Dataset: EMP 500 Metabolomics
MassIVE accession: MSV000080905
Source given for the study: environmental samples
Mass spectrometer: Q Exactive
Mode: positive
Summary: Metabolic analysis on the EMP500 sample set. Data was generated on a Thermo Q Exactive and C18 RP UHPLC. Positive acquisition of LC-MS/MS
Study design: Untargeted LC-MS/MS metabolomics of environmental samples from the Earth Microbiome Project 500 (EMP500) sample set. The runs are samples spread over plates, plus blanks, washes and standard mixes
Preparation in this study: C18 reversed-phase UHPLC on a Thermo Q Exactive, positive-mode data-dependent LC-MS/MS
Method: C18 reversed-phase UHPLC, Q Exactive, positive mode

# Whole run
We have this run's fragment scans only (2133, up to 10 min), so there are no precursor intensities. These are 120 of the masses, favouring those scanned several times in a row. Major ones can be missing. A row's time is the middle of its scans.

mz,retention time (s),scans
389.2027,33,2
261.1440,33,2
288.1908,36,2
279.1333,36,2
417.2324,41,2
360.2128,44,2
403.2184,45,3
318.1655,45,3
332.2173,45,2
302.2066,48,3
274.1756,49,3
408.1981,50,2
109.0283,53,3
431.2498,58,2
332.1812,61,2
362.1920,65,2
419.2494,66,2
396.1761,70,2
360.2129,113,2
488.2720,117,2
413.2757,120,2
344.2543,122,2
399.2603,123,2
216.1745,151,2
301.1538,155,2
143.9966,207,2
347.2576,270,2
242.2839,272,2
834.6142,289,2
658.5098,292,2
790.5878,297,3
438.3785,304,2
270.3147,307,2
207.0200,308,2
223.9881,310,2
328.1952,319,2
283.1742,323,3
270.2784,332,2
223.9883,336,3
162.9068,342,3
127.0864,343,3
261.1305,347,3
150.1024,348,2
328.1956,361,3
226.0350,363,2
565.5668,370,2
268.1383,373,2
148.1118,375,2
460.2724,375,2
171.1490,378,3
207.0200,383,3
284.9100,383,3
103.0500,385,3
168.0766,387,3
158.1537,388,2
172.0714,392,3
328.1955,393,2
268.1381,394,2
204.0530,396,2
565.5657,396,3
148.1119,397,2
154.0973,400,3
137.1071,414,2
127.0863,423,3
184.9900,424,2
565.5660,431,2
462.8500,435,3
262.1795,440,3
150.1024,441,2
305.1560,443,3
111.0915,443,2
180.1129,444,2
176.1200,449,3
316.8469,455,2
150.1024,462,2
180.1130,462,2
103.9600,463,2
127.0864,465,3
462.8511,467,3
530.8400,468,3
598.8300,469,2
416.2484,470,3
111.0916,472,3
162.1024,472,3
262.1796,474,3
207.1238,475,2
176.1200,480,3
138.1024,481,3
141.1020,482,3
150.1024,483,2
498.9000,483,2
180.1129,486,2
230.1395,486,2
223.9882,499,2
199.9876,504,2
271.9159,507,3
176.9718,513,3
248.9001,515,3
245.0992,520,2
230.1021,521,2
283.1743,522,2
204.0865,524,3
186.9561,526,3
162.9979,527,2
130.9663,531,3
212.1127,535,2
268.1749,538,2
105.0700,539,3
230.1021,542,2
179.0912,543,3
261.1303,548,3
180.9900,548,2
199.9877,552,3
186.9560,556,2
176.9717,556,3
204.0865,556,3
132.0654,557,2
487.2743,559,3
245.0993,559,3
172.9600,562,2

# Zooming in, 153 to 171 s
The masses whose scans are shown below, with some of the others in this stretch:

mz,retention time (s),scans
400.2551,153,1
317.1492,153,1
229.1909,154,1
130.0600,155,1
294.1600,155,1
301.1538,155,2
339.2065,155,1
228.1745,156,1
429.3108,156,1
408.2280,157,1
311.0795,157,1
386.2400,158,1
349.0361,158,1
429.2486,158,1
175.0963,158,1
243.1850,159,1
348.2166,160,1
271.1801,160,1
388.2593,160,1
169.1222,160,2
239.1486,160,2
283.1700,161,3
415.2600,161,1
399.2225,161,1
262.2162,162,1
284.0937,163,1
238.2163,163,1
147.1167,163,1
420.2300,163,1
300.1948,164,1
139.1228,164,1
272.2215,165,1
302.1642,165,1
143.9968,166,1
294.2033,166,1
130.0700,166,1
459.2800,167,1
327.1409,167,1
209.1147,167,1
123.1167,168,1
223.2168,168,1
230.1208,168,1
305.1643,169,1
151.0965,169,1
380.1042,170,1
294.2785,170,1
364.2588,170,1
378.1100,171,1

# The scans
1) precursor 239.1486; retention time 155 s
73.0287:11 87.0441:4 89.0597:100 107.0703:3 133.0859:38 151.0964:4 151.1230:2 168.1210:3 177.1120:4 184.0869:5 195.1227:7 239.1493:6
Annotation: Likely pentaethylene glycol, OCCOCCOCCOCCOCCO (C10H22O6, [M+H]+). Estimated probability 0.87.
Chance of each structure for C10H22O6 [M+H]+:
  pentaethylene glycol, OCCOCCOCCOCCOCCO, p=0.87
  other, p=0.13
Peak formulas, by exact mass:
  m/z 239.1493 C10H23O6+ (precursor)
  m/z 195.1227 C8H19O5+
  m/z 133.0859 C6H13O3+ from *CCOCCOCCO
  m/z 89.0597 C4H9O2+ from *CCOCCO
  m/z 73.0287 C3H5O2+

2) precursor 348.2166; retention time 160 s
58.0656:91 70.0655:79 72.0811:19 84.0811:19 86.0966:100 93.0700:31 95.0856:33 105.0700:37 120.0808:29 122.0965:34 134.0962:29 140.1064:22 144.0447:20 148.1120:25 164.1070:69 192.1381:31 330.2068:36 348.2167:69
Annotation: Ion formula C20H30NO4+; adduct and structure open. Estimated probability 0.97.
Peak formulas, by exact mass:
  m/z 348.2167 C20H30NO4+ (precursor)
  m/z 330.2068 C20H28NO3+
  m/z 192.1381 C12H18NO+
  m/z 164.1070 C10H14NO+
  m/z 148.1120 C10H14N+
  m/z 144.0447 C9H6NO+
  m/z 140.1064 C8H14NO+
  m/z 134.0962 C9H12N+
  m/z 122.0965 C8H12N+
  m/z 120.0808 C8H10N+
  m/z 105.0700 C8H9+
  m/z 95.0856 C7H11+
  m/z 93.0700 C7H9+
  m/z 86.0966 C5H12N+
  m/z 84.0811 C5H10N+
  m/z 72.0811 C4H10N+
  m/z 70.0655 C4H8N+
  m/z 58.0656 C3H8N+

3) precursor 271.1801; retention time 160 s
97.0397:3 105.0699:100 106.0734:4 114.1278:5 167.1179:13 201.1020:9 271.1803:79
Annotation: Ion C17H23N2O+; neutral C17H22N2O, RDBE 8; structure open.
Peak formulas, by exact mass:
  m/z 271.1803 C17H23N2O+ (precursor)
  m/z 201.1020 C12H13N2O+
  m/z 167.1179 C9H15N2O+
  m/z 114.1278 C7H16N+
  m/z 105.0699 C8H9+

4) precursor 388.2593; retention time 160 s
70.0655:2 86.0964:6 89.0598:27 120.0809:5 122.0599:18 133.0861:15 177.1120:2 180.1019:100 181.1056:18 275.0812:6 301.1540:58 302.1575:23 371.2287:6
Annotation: C22H34N3O3+; most likely C22H30N2O3 as [M+NH4]+. No structure assigned. Estimated probability 0.94.
Peak formulas, by exact mass:
  m/z 301.1540 C17H21N2O3+
  m/z 180.1019 C10H14NO2+
  m/z 122.0599 C7H8NO+
  m/z 120.0809 C8H10N+
  m/z 86.0964 C5H12N+

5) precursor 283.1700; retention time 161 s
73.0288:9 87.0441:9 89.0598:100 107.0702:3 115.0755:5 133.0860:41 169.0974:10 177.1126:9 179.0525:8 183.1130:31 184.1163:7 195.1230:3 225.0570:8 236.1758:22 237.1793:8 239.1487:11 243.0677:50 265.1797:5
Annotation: Ion formula C19H23O2+; adduct and structure open. This scan alone may not settle the call. Some main peaks are unassigned, so the spectrum may be mixed.

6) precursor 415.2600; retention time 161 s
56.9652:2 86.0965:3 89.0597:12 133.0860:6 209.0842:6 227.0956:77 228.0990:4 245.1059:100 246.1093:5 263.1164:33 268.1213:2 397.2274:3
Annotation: Ion formula probably C24H35N2O4+. This scan alone may not settle the call. Estimated probability 0.60.
Peak formulas, by exact mass:
  m/z 263.1164 C14H17NO4+•
  m/z 245.1059 C14H15NO3+•

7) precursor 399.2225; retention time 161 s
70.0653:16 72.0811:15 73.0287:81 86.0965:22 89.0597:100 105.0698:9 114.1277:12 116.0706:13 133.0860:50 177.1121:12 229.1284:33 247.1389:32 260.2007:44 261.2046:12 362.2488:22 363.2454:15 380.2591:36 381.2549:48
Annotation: Mass differences fit HCl to 363.2454. Fragments with one fitting formula: 133.0860 C6H13O3+, 116.0706 C5H10NO2+, 114.1277 C7H16N+, 105.0698 C8H9+, 89.0597 C4H9O2+, 86.0965 C5H12N+, 73.0287 C3H5O2+, 72.0811 C4H10N+, 70.0653 C4H8N+. Possible markers: 133.0860 (polyethylene glycol unit), 89.0597 (polyethylene glycol unit), 86.0965 (leucine or isoleucine immonium).

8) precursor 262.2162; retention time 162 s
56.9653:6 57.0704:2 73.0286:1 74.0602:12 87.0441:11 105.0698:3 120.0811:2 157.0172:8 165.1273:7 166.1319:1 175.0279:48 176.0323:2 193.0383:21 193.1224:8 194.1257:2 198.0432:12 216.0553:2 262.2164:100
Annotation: Ion formula C17H28NO+; adduct and structure open. Another ion of the same compound would help confirm this.

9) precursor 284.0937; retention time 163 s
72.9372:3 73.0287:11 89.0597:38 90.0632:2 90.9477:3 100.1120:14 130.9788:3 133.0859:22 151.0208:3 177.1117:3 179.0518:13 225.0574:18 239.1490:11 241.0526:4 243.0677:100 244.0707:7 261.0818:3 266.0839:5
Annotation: Probably not a sample metabolite as such: iron adduct ion, FeC12H22NO3+. Estimated probability 0.80.

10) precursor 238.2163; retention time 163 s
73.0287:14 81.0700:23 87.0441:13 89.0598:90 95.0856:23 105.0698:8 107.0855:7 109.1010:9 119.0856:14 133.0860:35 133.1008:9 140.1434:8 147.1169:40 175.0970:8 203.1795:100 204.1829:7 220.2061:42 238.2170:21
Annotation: C15H28NO+; most likely C15H27NO as [M+H]+. No structure assigned. Estimated probability 0.78. Class: Prenol lipids.
Peak formulas, by exact mass:
  m/z 238.2170 C15H28NO+ (precursor)
  m/z 220.2061 C15H26N+
  m/z 203.1795 C15H23+
  m/z 140.1434 C9H18N+
  m/z 119.0856 C9H11+
  m/z 109.1010 C8H13+
  m/z 107.0855 C8H11+
  m/z 105.0698 C8H9+
  m/z 95.0856 C7H11+
  m/z 81.0700 C6H9+

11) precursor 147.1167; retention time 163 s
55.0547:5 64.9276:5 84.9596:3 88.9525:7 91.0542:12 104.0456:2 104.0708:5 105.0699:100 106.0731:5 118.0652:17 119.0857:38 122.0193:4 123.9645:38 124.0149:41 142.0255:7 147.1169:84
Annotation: Ion formula C11H15+; adduct and structure open. This scan alone may not settle the call. Estimated probability 0.98.
Peak formulas, by exact mass:
  m/z 147.1169 C11H15+ (precursor)
  m/z 119.0857 C9H11+
  m/z 105.0699 C8H9+
  m/z 91.0542 C7H7+
  m/z 55.0547 C4H7+

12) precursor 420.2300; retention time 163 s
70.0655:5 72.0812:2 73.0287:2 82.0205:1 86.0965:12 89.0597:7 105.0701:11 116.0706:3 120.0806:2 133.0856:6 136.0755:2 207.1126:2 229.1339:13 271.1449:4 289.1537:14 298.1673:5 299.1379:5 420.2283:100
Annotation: Fragments with one fitting formula: 120.0806 C8H10N+, 116.0706 C5H10NO2+, 105.0701 C8H9+, 89.0597 C4H9O2+, 86.0965 C5H12N+, 73.0287 C3H5O2+, 72.0812 C4H10N+, 70.0655 C4H8N+. Possible markers: 89.0597 (polyethylene glycol unit), 86.0965 (leucine or isoleucine immonium), 70.0655 (proline immonium).

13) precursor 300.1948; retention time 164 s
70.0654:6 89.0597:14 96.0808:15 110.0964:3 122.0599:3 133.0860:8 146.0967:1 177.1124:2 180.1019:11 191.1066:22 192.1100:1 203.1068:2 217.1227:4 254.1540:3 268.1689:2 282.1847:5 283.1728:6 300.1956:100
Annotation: Ion formula probably C19H26NO2+. Another ion of the same compound would help confirm this. Estimated probability 0.81.
Peak formulas, by exact mass:
  m/z 300.1956 C19H26NO2+ (precursor)
  m/z 282.1847 C19H24NO+
  m/z 268.1689 C18H22NO+
  m/z 254.1540 C17H20NO+
  m/z 217.1227 C14H17O2+
  m/z 203.1068 C13H15O2+
  m/z 191.1066 C12H15O2+
  m/z 180.1019 C10H14NO2+

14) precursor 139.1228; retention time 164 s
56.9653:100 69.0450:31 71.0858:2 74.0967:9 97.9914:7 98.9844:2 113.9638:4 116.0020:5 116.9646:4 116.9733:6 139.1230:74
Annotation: Ion formula probably C8H15N2+.

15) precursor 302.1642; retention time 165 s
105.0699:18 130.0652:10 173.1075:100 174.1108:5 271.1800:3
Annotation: Ranked ion formulas (unconfirmed): C20H20N3+ 0.74; C12H24N5O2S+ 0.14. If right, neutral C20H19N3, [M+H]+. Assuming C20H20N3+: fragments: 173.1075 C11H13N2+, 130.0652 C9H8N+, 105.0699 C8H9+.

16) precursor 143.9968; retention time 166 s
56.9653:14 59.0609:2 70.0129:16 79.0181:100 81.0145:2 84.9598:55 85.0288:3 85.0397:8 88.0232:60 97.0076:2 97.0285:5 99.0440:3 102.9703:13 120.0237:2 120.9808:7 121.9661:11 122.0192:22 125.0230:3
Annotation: Fragments with one fitting formula: 79.0181 C5H3O+.

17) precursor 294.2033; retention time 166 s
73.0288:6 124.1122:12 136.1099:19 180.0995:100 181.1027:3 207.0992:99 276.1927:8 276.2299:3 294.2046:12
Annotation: C15H29NNaO3+; most likely C15H29NO3 as [M+Na]+. No structure assigned. Estimated probability 0.70.
Peak formulas, by exact mass:
  m/z 294.2046 C15H29NNaO3+ (precursor)
  m/z 276.1927 C15H27NNaO2+
  m/z 207.0992 C10H16NaO3+
  m/z 180.0995 C8H15NNaO2+
  m/z 136.1099 C7H15NNa+
  m/z 124.1122 C8H14N+
  m/z 73.0288 C3H5O2+

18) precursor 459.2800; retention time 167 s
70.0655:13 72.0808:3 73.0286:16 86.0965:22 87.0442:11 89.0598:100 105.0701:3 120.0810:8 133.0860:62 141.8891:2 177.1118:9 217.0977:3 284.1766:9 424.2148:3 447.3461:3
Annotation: Ranked ion formulas (unconfirmed): C21H39N4O7+ 0.13. Fragments with one fitting formula: 133.0860 C6H13O3+, 120.0810 C8H10N+, 89.0598 C4H9O2+, 87.0442 C4H7O2+, 86.0965 C5H12N+, 73.0286 C3H5O2+, 70.0655 C4H8N+. Possible markers: 133.0860 (polyethylene glycol unit), 89.0598 (polyethylene glycol unit), 86.0965 (leucine or isoleucine immonium).

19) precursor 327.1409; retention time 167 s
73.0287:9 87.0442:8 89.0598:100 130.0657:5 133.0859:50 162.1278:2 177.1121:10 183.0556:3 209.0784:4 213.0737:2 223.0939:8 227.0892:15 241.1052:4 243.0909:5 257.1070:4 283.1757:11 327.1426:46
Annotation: C14H24NaO7+; most likely C14H24O7 as [M+Na]+. No structure assigned. This scan alone may not settle the call. Estimated probability 0.92.
Peak formulas, by exact mass:
  m/z 327.1426 C14H24NaO7+ (precursor)
  m/z 241.1052 C10H18NaO5+
  m/z 227.0892 C9H16NaO5+
  m/z 223.0939 C10H16NaO4+
  m/z 209.0784 C9H14NaO4+
  m/z 177.1121 C8H17O4+
  m/z 133.0859 C6H13O3+
  m/z 89.0598 C4H9O2+
  m/z 87.0442 C4H7O2+
  m/z 73.0287 C3H5O2+

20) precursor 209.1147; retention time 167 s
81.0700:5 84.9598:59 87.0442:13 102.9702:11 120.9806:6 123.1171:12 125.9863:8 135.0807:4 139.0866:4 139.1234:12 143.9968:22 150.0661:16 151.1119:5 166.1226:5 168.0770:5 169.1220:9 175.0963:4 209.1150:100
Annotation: Ion formula probably C10H18NaO3+. The call may need more than this one scan.

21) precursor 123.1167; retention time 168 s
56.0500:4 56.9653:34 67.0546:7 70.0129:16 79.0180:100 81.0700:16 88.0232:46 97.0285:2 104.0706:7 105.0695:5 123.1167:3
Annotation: Ion formula probably C9H15+. Some main peaks are unassigned, so the spectrum may be mixed.

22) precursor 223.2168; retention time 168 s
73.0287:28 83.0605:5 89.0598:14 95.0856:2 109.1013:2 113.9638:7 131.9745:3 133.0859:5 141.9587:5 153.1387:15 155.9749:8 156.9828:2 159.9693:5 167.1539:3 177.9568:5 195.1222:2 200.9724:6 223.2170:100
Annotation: Ion formula probably C14H27N2+.

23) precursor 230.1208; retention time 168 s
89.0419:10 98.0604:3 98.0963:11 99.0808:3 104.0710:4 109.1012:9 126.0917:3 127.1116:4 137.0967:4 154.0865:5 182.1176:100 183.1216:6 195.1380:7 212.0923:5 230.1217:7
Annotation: C11H20NO2S+; most likely C11H19NO2S as [M+H]+. No structure assigned. Estimated probability 0.73.
Chance of each structure for C11H19NO2S [M+H]+:
  CSCCCN1C(=O)CC(C)(C)CC1=O (in silico), p=0.10
  other, p=0.90
Peak formulas, by exact mass:
  m/z 230.1217 C11H20NO2S+ (precursor)
  m/z 182.1176 C10H16NO2+
  m/z 154.0865 C8H12NO2+
  m/z 127.1116 C8H15O+
  m/z 109.1012 C8H13+
  m/z 98.0963 C6H12N+
  m/z 89.0419 C4H9S+

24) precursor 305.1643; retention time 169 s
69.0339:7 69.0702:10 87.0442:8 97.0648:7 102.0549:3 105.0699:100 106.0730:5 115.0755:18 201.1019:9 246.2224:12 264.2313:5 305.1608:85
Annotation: Fragments with one fitting formula: 115.0755 C6H11O2+, 105.0699 C8H9+, 97.0648 C6H9O+, 87.0442 C4H7O2+, 69.0702 C5H9+, 69.0339 C4H5O+.

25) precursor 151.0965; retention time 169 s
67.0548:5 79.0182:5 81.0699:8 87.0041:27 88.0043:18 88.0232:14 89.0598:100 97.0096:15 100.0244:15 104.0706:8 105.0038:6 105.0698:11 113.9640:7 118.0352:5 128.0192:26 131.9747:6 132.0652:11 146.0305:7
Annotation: Tentatively Triethylene glycol, OCCOCCOCCO (C6H14O4, [M+H]+). Some main peaks are unassigned, so the spectrum may be mixed.

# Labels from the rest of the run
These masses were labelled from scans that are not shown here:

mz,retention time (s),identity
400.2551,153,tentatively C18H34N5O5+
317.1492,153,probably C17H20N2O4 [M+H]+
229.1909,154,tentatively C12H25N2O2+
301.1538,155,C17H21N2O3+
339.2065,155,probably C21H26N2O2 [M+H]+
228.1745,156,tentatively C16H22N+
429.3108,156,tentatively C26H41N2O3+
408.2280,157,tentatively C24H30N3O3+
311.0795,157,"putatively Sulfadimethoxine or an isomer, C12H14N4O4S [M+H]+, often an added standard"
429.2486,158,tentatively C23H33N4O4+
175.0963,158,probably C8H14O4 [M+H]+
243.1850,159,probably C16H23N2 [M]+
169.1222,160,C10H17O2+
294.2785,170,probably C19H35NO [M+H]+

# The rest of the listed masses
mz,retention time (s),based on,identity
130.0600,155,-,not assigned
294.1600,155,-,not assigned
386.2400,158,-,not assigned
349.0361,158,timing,"probably [M+K]+ of the molecule that gives 311.0795 (putatively Sulfadimethoxine or an isomer), often an added standard"
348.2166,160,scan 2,C20H30NO4+
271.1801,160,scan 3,C17H23N2O+
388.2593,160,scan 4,probably C22H30N2O3 [M+NH4]+
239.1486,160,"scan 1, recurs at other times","likely pentaethylene glycol, C10H22O6 [M+H]+, usually a lab contaminant (perhaps background, or a peak's tail)"
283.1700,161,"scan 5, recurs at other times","probably C19H23O2+ (the spectrum may be mixed) (perhaps background, or a peak's tail)"
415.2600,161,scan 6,tentatively C24H35N2O4+
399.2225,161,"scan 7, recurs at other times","not assigned (perhaps background, or a peak's tail)"
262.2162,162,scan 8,probably C17H28NO+
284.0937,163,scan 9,probably an iron adduct ion
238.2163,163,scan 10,probably C15H27NO [M+H]+
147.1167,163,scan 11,probably C11H15+
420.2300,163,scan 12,not assigned
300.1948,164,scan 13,tentatively C19H26NO2+
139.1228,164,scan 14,tentatively C8H15N2+
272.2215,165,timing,probably [M+H]+ of the molecule that gives 294.2033 (C15H29NO3)
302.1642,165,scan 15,not assigned
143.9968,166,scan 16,not assigned
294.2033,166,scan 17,probably C15H29NO3 [M+Na]+
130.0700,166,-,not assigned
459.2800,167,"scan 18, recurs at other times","not assigned (perhaps background, or a peak's tail)"
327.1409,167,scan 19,probably C14H24O7 [M+Na]+
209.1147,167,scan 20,tentatively C10H18NaO3+
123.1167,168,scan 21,tentatively C9H15+ (the spectrum may be mixed)
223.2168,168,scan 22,tentatively C14H27N2+
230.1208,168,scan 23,probably C11H19NO2S [M+H]+
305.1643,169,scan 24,not assigned
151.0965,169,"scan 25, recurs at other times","tentatively Triethylene glycol, C6H14O4 [M+H]+ (the spectrum may be mixed), usually a lab contaminant (perhaps background, or a peak's tail)"
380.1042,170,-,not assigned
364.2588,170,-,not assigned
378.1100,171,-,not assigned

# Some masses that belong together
- At 157 s, 2 masses probably come from one molecule, putatively Sulfadimethoxine or an isomer (C12H14N4O4S), often an added standard: 311.0795 [M+H]+ and 349.0361 [M+K]+.
- At 166 s, 2 masses probably come from one molecule, C15H29NO3: 294.2033 [M+Na]+ and 272.2215 [M+H]+.